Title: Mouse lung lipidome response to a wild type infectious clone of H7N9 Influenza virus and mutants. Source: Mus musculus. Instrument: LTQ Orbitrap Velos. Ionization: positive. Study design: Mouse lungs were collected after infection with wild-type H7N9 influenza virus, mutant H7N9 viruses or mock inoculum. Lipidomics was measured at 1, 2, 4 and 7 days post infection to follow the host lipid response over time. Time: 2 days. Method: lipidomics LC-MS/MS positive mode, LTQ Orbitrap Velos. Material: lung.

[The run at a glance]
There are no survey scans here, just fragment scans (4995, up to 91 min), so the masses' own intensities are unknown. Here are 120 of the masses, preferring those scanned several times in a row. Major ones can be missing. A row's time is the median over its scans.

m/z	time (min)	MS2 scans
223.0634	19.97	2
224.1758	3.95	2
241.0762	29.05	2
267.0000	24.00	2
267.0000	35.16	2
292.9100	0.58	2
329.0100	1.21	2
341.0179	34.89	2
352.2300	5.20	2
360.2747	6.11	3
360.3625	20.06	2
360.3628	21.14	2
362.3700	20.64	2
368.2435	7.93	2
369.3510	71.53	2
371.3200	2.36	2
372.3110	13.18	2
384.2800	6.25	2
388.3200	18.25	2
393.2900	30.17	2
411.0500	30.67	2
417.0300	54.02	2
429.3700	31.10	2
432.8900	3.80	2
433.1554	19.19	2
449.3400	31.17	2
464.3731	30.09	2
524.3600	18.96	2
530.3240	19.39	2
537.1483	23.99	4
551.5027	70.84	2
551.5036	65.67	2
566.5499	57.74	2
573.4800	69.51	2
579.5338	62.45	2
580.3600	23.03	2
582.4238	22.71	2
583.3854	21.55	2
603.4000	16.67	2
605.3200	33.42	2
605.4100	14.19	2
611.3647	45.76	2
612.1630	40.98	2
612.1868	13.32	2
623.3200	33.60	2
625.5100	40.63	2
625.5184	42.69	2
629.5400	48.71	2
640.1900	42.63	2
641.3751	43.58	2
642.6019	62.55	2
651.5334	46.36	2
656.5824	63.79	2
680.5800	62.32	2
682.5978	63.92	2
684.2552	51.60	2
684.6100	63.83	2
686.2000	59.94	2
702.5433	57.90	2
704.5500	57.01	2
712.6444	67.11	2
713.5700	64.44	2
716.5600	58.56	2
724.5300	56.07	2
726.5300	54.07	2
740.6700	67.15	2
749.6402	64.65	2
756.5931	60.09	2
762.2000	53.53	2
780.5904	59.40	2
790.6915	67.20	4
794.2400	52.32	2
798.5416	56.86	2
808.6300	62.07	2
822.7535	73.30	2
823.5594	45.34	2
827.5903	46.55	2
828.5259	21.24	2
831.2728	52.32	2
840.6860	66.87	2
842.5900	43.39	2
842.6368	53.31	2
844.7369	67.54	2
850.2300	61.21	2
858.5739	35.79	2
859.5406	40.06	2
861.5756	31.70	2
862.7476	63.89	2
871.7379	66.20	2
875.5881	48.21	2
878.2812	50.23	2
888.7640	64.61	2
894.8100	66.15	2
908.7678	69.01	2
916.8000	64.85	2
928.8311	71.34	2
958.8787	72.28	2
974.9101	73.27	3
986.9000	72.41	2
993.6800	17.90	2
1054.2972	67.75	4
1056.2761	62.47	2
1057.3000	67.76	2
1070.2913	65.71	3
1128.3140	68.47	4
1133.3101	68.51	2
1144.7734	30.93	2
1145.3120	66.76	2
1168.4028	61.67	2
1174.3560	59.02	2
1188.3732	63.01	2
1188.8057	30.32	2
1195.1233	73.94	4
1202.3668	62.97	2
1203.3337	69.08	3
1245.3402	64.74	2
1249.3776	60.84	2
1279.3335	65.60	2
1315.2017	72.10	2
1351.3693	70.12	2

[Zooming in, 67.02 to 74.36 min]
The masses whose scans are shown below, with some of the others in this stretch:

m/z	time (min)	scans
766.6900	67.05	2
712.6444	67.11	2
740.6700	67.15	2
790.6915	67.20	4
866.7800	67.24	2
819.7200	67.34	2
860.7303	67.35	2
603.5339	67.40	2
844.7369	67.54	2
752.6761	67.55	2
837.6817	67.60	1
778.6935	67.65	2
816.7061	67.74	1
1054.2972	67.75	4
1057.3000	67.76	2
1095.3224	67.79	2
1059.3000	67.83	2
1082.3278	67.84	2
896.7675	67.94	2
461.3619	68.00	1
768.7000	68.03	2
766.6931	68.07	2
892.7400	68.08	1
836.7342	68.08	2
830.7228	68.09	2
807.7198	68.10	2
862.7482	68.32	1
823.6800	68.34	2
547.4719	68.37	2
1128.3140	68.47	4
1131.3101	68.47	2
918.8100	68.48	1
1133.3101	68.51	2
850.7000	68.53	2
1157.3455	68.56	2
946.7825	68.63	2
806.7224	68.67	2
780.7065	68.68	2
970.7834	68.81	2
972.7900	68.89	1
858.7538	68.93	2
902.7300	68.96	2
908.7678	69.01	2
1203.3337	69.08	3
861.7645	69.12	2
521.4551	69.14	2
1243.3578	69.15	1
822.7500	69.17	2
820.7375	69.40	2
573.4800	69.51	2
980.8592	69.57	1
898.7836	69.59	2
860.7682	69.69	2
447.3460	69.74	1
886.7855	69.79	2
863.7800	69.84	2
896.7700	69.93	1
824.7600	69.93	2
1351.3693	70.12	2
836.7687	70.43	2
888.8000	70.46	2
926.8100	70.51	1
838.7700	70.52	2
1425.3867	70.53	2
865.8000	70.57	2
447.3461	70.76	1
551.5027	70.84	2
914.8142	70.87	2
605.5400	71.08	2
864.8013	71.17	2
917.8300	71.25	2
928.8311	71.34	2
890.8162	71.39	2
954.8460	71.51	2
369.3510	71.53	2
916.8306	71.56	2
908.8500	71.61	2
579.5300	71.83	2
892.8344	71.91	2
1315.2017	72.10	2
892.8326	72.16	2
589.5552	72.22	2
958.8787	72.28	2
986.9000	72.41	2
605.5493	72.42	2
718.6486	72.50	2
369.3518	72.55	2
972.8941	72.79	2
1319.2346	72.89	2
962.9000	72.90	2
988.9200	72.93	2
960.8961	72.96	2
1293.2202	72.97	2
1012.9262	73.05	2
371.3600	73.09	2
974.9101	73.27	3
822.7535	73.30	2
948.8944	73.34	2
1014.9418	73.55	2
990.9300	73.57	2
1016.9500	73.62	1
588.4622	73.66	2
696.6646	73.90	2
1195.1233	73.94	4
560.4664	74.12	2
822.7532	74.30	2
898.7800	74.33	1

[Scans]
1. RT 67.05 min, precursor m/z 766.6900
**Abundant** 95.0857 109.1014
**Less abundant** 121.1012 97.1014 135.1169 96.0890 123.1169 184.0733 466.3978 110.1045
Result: Best ion formula, uncertain: C47H92NO6+.
Assigned peaks:
- 95.0857 C7H11+
- 97.1014 C7H13+
- 109.1014 C8H13+
- 121.1012 C9H13+
- 123.1169 C9H15+
- 135.1169 C10H15+

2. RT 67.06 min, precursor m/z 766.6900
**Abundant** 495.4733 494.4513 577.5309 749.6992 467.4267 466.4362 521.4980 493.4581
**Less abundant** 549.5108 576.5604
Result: Best ion formula, uncertain: C47H92NO6+.

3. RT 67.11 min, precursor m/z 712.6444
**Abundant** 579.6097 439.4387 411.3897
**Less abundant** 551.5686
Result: Best ion formula, uncertain: C43H86NO6+. A better scan would help confirm this. (p = 0.70).
Assigned peaks:
- 579.6097 C39H79O2+ (C4H7NO4 lost)

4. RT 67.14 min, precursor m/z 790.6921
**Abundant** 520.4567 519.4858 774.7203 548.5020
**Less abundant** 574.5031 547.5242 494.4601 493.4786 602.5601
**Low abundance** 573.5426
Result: Best ion formula, uncertain: C49H92NO6+.

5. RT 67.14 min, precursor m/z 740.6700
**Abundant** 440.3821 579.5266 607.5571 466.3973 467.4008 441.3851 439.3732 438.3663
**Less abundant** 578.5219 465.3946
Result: No confident match or formula.

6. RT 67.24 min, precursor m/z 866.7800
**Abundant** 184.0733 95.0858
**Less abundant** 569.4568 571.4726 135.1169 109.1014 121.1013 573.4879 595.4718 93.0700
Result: Low-mass fragments fit 135.1169 C10H15+, 121.1013 C9H13+, 109.1014 C8H13+, 95.0858 C7H11+, 93.0700 C7H9+.

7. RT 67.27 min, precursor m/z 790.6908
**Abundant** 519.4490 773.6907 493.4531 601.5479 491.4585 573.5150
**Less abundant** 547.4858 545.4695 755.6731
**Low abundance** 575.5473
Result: Best ion formula, uncertain: C49H92NO6+.

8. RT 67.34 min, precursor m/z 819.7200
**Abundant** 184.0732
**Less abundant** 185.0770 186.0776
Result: Likely the lipid SM 42:0;O2 (C47H97N2O6P, [M+H]+). What was isolated is the M+2 isotope of that ion. (p = 0.73)

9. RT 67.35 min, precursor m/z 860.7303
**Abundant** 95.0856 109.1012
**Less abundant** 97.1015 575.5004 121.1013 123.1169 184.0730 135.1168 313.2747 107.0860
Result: Low-mass fragments fit 135.1168 C10H15+, 123.1169 C9H15+, 121.1013 C9H13+, 109.1012 C8H13+, 107.0860 C8H11+, 97.1015 C7H13+, 95.0856 C7H11+.

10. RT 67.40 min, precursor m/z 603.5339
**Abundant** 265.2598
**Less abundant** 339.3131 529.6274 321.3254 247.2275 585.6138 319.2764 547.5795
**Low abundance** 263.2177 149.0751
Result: Ion formula C39H71O4+; adduct and structure open. A better scan would help confirm this.

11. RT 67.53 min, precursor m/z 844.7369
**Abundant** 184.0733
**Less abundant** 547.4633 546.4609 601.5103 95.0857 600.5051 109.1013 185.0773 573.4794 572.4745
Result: Low-mass fragments fit 109.1013 C8H13+, 95.0857 C7H11+.

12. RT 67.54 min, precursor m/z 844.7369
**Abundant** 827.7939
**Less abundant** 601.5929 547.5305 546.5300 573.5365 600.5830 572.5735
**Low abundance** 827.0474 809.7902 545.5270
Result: Best ion formula, uncertain: C53H98NO6+. Much of the strong signal is not assigned to this ion.

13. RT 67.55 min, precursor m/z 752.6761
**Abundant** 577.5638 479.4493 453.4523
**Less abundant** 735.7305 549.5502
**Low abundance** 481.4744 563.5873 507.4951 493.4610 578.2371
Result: Ion formula C46H90NO6+; adduct and structure open. A better scan would help confirm this.

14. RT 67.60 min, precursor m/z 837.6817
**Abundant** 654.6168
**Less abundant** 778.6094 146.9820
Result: Likely the lipid SM 42:1;O2 (C47H95N2O6P, [M+Na]+). (p = 0.83).
Assigned peaks:
- 146.9820 C2H5NaO4P+
- 778.6094 C44H86NNaO6P+ (C3H9N lost)

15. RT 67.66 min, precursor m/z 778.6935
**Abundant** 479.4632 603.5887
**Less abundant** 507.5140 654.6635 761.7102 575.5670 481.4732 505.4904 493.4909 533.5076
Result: Best ion formula, uncertain: C48H92NO6+. A better scan would help confirm this.

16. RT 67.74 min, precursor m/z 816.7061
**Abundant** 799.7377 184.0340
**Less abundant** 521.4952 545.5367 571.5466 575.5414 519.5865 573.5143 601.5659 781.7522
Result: Best ion formula, uncertain: C51H94NO6+.

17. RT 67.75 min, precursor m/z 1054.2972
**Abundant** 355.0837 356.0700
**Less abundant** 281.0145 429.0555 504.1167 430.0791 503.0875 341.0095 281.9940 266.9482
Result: Reads as siloxane background ion. A better scan would help confirm this. (p = 0.93)

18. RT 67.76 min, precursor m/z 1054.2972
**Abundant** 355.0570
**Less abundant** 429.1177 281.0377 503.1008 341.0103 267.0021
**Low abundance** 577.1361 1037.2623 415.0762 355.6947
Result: Reads as siloxane background ion. A better scan would help confirm this. (p = 0.93)

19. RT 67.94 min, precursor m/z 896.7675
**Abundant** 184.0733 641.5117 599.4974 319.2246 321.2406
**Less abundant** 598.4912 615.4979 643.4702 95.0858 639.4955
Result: Low-mass fragments fit 95.0858 C7H11+.

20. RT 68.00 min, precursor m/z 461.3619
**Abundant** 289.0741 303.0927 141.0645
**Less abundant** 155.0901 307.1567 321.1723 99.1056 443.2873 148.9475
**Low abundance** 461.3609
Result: Best ion formula, uncertain: C29H49O4+. A better scan would help confirm this. Much of the strong signal is not assigned to this ion.

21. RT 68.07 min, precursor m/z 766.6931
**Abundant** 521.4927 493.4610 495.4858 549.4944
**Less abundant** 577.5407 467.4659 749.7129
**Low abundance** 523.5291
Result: Best ion formula, uncertain: C47H92NO6+.

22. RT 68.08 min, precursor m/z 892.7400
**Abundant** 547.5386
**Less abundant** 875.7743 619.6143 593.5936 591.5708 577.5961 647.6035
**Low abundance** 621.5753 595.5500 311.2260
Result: Ion formula C57H98NO6+; adduct and structure open. A better scan would help confirm this. Much of the strong signal is not assigned to this ion.

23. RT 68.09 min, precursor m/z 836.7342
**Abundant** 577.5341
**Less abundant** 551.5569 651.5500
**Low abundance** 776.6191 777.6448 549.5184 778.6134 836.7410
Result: Best ion formula, uncertain: C51H98NO7+. A better scan would help confirm this. Much of the strong signal is not assigned to this ion.

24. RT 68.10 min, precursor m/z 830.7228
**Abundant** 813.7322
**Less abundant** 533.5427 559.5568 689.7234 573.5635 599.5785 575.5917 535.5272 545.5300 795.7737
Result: Best ion formula, uncertain: C52H96NO6+.

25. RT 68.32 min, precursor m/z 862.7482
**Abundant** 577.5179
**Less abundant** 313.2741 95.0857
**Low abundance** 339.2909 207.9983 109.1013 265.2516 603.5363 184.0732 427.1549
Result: Best ion formula, uncertain: C53H100NO7+.
Assigned peaks:
- 95.0857 C7H11+
- 109.1013 C8H13+
- 313.2741 C19H37O3+
- 339.2909 C21H39O3+
- 577.5179 C37H69O4+
- 603.5363 C39H71O4+

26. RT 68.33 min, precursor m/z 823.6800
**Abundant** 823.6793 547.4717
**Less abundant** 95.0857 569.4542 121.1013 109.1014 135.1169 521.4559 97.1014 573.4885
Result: Best ion formula, uncertain: C51H92NaO6+.
Assigned peaks:
- 95.0857 C7H11+
- 97.1014 C7H13+
- 109.1014 C8H13+
- 121.1013 C9H13+
- 135.1169 C10H15+
- 569.4542 C35H62NaO4+
- 823.6793 precursor

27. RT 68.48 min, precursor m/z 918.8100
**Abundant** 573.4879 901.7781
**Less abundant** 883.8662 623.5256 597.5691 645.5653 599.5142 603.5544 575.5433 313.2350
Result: Best ion formula, uncertain: C57H108NO7+. (p = 0.52).
Assigned peaks:
- 573.4879 C37H65O4+
- 603.5544 C36H75O6+
- 623.5256 C38H71O6+
- 645.5653 C38H77O7+

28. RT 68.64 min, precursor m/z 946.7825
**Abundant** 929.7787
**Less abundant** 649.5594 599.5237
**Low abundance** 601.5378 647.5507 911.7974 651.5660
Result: Best ion formula, uncertain: C61H104NO6+.

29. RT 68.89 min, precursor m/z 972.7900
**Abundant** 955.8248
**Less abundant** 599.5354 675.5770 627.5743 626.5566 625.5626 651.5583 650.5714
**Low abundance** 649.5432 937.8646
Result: Best ion formula, uncertain: C63H104NO6+. What was isolated is the M+2 isotope of that ion.

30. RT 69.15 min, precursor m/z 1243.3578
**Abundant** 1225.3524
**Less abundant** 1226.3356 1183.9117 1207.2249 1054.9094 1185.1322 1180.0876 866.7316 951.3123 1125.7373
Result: Losses from the precursor: NH3 to 1226.3356, H2O to 1225.3524.

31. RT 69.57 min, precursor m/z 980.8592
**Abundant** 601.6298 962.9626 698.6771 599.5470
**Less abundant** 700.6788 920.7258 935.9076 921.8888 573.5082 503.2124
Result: Best ion formula, uncertain: C63H114NO6+. A better scan would help confirm this.

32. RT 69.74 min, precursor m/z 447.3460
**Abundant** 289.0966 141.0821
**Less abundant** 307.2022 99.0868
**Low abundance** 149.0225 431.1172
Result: Best ion formula, uncertain: C28H47O4+. A better scan would help confirm this. Much of the strong signal is not assigned to this ion.

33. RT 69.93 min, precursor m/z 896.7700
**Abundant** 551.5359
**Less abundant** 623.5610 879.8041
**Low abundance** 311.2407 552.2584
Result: Best ion formula, uncertain: C57H102NO6+.

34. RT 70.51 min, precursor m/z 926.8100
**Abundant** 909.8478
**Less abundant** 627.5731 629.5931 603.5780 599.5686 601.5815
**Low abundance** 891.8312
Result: Best ion formula, uncertain: C59H106NO6+. What was isolated is the M+2 isotope of that ion.

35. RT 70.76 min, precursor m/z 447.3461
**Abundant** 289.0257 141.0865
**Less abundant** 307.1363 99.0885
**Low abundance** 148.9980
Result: Best ion formula, uncertain: C28H47O4+. Much of the strong signal is not assigned to this ion.

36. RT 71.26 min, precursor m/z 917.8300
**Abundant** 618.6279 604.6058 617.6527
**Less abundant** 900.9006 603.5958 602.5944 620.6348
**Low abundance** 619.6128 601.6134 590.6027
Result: Best ion formula, uncertain: C57H109N2O6+. Another ion of the same compound would help confirm this.

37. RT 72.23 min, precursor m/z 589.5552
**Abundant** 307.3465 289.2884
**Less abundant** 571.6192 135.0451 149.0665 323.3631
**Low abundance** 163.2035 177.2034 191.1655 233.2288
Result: Best ion formula, uncertain: C39H73O3+. Much of the strong signal is not assigned to this ion.

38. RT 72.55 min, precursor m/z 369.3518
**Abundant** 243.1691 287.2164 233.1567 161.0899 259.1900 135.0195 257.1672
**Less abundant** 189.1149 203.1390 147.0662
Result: Ion formula C27H45+; adduct and structure open. A better scan would help confirm this. Much of the strong signal is not assigned to this ion.

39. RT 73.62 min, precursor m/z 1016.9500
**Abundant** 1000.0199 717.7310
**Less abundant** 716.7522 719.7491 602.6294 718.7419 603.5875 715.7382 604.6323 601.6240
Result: Best ion formula, uncertain: C65H124NO6+. What was isolated is the M+2 isotope of that ion.

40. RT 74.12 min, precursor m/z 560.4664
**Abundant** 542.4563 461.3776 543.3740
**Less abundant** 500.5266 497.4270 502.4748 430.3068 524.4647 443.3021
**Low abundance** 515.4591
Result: Best ion formula, uncertain: C35H62NO4+. (p = 0.79).
Assigned peaks:
- 430.3068 C27H42O4+•
- 461.3776 C33H49O+
- 502.4748 C34H62O2+•
- 542.4563 C35H60NO3+ (H2O lost)

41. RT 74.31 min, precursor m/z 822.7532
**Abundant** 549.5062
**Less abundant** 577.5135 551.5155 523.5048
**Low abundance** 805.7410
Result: Ion formula C51H100NO6+; adduct and structure open. A better scan would help confirm this.

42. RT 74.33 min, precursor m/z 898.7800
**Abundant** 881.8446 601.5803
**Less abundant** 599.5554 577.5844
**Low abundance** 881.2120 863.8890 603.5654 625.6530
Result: Best ion formula, uncertain: C57H104NO6+. A better scan would help confirm this.

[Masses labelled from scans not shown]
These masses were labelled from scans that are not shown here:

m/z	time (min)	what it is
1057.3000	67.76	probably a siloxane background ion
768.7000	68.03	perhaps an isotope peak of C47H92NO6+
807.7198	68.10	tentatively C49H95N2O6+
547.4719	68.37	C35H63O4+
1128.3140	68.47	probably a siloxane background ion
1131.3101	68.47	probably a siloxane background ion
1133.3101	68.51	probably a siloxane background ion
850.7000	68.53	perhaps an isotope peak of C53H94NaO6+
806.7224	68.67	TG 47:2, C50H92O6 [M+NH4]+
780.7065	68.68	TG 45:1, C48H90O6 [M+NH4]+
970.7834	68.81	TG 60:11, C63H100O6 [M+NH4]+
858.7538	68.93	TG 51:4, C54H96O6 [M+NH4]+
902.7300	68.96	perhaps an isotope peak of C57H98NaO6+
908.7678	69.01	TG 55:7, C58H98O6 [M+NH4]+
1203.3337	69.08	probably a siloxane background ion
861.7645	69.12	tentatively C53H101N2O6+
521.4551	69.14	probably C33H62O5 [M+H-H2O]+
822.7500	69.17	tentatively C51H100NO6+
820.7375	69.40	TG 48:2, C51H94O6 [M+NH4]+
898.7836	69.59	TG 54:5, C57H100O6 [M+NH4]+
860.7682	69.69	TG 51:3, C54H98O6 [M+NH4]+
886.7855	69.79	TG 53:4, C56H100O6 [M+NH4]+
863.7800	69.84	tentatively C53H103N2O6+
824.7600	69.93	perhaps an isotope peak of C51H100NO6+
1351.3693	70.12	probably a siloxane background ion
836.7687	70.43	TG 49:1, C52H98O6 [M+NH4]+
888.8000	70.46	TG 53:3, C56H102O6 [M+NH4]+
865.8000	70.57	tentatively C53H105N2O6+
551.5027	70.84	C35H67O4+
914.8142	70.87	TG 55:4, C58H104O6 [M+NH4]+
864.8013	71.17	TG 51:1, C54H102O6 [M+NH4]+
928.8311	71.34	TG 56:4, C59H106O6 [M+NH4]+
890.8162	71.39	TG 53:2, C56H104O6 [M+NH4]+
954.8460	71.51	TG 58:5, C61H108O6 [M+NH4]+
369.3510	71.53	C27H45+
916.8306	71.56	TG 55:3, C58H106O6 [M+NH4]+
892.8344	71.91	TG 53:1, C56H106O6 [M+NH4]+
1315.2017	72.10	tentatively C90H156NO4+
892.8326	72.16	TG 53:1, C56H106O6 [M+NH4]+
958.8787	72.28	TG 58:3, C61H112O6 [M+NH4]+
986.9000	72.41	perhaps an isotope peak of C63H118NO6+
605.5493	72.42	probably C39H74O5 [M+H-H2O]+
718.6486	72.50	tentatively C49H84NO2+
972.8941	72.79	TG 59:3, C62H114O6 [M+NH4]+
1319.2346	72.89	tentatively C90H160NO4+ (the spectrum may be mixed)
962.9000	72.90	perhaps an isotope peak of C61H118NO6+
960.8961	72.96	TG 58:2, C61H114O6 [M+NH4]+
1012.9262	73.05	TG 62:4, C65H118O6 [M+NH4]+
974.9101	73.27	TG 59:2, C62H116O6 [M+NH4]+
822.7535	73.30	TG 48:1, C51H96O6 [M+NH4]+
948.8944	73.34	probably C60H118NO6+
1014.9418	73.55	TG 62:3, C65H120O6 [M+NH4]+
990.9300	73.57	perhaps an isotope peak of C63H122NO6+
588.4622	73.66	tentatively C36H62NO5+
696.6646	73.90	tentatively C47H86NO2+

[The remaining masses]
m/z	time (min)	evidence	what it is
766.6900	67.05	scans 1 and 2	tentatively C47H92NO6+
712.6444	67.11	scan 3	tentatively C43H86NO6+
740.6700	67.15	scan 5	no label
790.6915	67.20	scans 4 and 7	tentatively C49H92NO6+
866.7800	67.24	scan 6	no label
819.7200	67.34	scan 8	perhaps an isotope peak of C47H98N2O6P+
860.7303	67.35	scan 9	no label
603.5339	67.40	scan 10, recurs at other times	probably C39H71O4+ (perhaps background, or a peak's tail)
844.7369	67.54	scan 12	tentatively C53H98NO6+ (the spectrum may be mixed)
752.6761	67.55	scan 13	probably C46H90NO6+
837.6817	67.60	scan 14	likely SM 42:1;O2, C47H95N2O6P [M+Na]+
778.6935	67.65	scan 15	tentatively C48H92NO6+
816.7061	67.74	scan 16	tentatively C51H94NO6+
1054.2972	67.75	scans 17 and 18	probably a siloxane background ion
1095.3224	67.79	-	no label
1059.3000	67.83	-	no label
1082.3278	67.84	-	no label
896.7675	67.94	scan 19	no label
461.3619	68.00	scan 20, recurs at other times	tentatively C29H49O4+ (the spectrum may be mixed) (perhaps background, or a peak's tail)
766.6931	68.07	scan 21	tentatively C47H92NO6+
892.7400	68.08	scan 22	probably C57H98NO6+ (the spectrum may be mixed)
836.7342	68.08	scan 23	tentatively C51H98NO7+ (the spectrum may be mixed)
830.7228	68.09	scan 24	tentatively C52H96NO6+
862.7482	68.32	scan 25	tentatively C53H100NO7+
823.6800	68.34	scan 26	tentatively C51H92NaO6+
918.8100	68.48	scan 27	tentatively C57H108NO7+
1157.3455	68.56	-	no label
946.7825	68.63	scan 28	tentatively C61H104NO6+
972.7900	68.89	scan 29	perhaps an isotope peak of C63H104NO6+
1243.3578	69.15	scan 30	no label
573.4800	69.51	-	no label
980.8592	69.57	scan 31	tentatively C63H114NO6+
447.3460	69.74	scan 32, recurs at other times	tentatively C28H47O4+ (the spectrum may be mixed) (perhaps background, or a peak's tail)
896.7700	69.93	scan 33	tentatively C57H102NO6+
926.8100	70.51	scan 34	perhaps an isotope peak of C59H106NO6+
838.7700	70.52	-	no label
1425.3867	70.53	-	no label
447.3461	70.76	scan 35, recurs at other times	tentatively C28H47O4+ (the spectrum may be mixed) (perhaps background, or a peak's tail)
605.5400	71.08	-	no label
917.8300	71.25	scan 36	tentatively C57H109N2O6+
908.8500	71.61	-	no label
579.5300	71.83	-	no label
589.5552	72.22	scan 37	tentatively C39H73O3+ (the spectrum may be mixed)
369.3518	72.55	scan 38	probably C27H45+ (the spectrum may be mixed)
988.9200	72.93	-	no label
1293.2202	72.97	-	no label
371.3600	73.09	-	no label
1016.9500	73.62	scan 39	perhaps an isotope peak of C65H124NO6+
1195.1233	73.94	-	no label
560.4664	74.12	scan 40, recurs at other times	tentatively C35H62NO4+ (perhaps background, or a peak's tail)
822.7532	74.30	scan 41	probably C51H100NO6+
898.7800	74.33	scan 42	tentatively C57H104NO6+